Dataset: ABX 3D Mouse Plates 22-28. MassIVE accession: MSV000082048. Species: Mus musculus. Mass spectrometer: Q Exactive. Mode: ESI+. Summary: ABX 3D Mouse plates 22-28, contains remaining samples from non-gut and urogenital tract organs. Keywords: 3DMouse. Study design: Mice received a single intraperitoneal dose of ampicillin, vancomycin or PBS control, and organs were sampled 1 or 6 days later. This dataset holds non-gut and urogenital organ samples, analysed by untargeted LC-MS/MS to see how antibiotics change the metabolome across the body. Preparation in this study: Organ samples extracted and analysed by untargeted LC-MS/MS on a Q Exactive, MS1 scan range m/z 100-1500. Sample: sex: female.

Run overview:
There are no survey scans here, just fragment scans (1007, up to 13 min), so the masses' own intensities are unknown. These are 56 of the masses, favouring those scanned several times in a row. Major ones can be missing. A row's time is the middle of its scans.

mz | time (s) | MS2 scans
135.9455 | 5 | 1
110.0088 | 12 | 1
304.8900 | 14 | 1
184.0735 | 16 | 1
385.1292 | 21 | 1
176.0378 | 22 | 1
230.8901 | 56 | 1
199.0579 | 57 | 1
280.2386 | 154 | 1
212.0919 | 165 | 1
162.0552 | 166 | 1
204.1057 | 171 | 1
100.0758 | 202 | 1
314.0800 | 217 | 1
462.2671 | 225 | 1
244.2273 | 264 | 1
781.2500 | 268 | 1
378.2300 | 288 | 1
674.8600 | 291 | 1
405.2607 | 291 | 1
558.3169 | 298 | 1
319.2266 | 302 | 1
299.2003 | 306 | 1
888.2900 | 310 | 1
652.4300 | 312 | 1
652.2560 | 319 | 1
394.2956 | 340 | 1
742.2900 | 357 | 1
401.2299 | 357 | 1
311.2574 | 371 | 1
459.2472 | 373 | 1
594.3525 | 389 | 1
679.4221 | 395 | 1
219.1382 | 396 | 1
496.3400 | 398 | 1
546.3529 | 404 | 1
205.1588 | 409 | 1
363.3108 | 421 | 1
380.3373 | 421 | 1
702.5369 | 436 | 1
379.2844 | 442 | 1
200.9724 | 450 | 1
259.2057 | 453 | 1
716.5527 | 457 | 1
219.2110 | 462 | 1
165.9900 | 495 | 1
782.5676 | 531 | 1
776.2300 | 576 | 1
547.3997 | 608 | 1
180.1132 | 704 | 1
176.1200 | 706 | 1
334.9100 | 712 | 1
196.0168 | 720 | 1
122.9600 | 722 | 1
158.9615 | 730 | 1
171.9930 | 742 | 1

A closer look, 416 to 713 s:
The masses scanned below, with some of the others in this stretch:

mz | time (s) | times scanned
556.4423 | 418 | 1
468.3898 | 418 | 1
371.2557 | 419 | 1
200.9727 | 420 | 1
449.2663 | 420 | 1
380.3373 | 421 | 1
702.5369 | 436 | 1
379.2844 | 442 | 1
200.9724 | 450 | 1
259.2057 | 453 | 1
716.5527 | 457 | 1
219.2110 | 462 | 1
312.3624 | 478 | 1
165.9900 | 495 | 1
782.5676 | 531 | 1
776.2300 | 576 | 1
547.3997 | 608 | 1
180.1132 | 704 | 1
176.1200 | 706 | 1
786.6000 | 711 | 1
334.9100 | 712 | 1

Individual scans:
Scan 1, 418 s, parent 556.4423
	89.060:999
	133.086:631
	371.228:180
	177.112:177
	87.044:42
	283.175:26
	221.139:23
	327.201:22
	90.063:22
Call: [M+NH4]+ of C28H58O9; probably Octaethylene glycol monododecyl ether, CCCCCCCCCCCCOCCOCCOCCOCCOCCOCCOCCOCCO or a near isomer.
Assigned peaks: 87.044 C4H7O2+; 89.060 C4H9O2+; 133.086 C6H13O3+; 177.112 C8H17O4+; 371.228 C16H35O9+

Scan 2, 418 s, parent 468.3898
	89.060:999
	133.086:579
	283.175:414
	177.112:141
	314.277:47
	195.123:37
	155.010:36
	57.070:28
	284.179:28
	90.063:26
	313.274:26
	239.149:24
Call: Ion C24H54NO7+, likely [M+NH4]+ of C24H50O7; structure open.
Candidates for C24H50O7 [M+NH4]+, with the chance of each: Hexaethylene glycol monododecyl ether, CCCCCCCCCCCCOCCOCCOCCOCCOCCOCCO: 0.15; CCCCCCCCCCC(C)OCCOCCOCCOCCOCCOCCO (in silico): 0.05; CCCCCCCC(CCCC)OCCOCCOCCOCCOCCOCCO: 0.04; none of these: 0.76
Assigned peaks: 283.175 C12H27O7+

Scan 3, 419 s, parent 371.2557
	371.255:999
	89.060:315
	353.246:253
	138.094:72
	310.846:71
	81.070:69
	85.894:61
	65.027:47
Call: Tentative composition C22H36NaO3+.
Assigned peaks: 81.070 C6H9+; 353.246 C22H34NaO2+ (loss of H2O); 371.255 precursor

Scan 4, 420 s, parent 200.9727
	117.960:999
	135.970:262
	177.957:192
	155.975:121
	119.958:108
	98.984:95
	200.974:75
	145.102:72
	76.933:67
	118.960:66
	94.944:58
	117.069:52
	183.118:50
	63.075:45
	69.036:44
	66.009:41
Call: Likely inorganic or metal-containing ion.

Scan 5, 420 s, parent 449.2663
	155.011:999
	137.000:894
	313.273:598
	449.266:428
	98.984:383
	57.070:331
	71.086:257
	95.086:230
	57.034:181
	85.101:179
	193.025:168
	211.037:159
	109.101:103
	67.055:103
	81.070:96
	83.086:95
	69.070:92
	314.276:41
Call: Tentative composition C22H42O7P+. This ion alone may not settle the call.
Assigned peaks: 57.034 C3H5O+; 57.070 C4H9+; 67.055 C5H7+; 69.070 C5H9+; 71.086 C5H11+; 81.070 C6H9+; 83.086 C6H11+; 85.101 C6H13+; 95.086 C7H11+; 98.984 H4O4P+; 109.101 C8H13+; 137.000 C3H6O4P+; 155.011 C3H8O5P+; 193.025 C6H10O5P+; 211.037 C6H12O6P+; 313.273 C19H37O3+; 449.266 precursor

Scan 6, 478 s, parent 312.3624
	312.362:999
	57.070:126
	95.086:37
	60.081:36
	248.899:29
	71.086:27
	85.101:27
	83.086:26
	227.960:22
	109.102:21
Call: Tentative composition C21H46N+.
Assigned peaks: 57.070 C4H9+; 60.081 C3H10N+; 71.086 C5H11+; 83.086 C6H11+; 85.101 C6H13+; 312.362 precursor

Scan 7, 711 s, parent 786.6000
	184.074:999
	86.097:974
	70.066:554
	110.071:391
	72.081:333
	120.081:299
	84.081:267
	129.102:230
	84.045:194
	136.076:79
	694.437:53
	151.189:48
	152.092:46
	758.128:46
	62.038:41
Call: [M+H]+ of PC 36:2, C44H84NO8P (rule-based lipid annotation).
Assigned peaks: 70.066 C4H8N+; 72.081 C4H10N+; 84.045 C4H6NO+; 84.081 C5H10N+; 86.097 C5H12N+; 120.081 C8H10N+; 136.076 C8H10NO+; 152.092 C5H14NO4+; 184.074 C5H15NO4P+

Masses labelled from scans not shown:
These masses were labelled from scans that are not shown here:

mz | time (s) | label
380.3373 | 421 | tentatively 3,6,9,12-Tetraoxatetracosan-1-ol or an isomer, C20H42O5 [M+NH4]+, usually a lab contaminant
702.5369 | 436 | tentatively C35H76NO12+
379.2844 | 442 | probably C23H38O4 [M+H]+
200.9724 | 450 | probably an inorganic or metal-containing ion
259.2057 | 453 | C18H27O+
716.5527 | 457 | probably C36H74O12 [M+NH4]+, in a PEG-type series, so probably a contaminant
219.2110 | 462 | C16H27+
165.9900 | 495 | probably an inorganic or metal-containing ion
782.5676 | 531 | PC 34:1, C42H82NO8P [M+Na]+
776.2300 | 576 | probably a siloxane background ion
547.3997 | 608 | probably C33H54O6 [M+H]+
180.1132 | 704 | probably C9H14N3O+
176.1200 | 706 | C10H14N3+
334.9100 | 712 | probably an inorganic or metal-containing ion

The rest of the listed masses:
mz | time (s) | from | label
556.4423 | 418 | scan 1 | likely Octaethylene glycol monododecyl ether or an isomer, C28H58O9 [M+NH4]+, usually a lab contaminant
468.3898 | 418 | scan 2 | probably C24H50O7 [M+NH4]+, in a PEG-type series, so probably a contaminant
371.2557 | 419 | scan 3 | tentatively C22H36NaO3+
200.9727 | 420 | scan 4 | probably an inorganic or metal-containing ion
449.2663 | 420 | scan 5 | tentatively C22H42O7P+
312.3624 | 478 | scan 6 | tentatively C21H46N+
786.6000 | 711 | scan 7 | PC 36:2, C44H84NO8P [M+H]+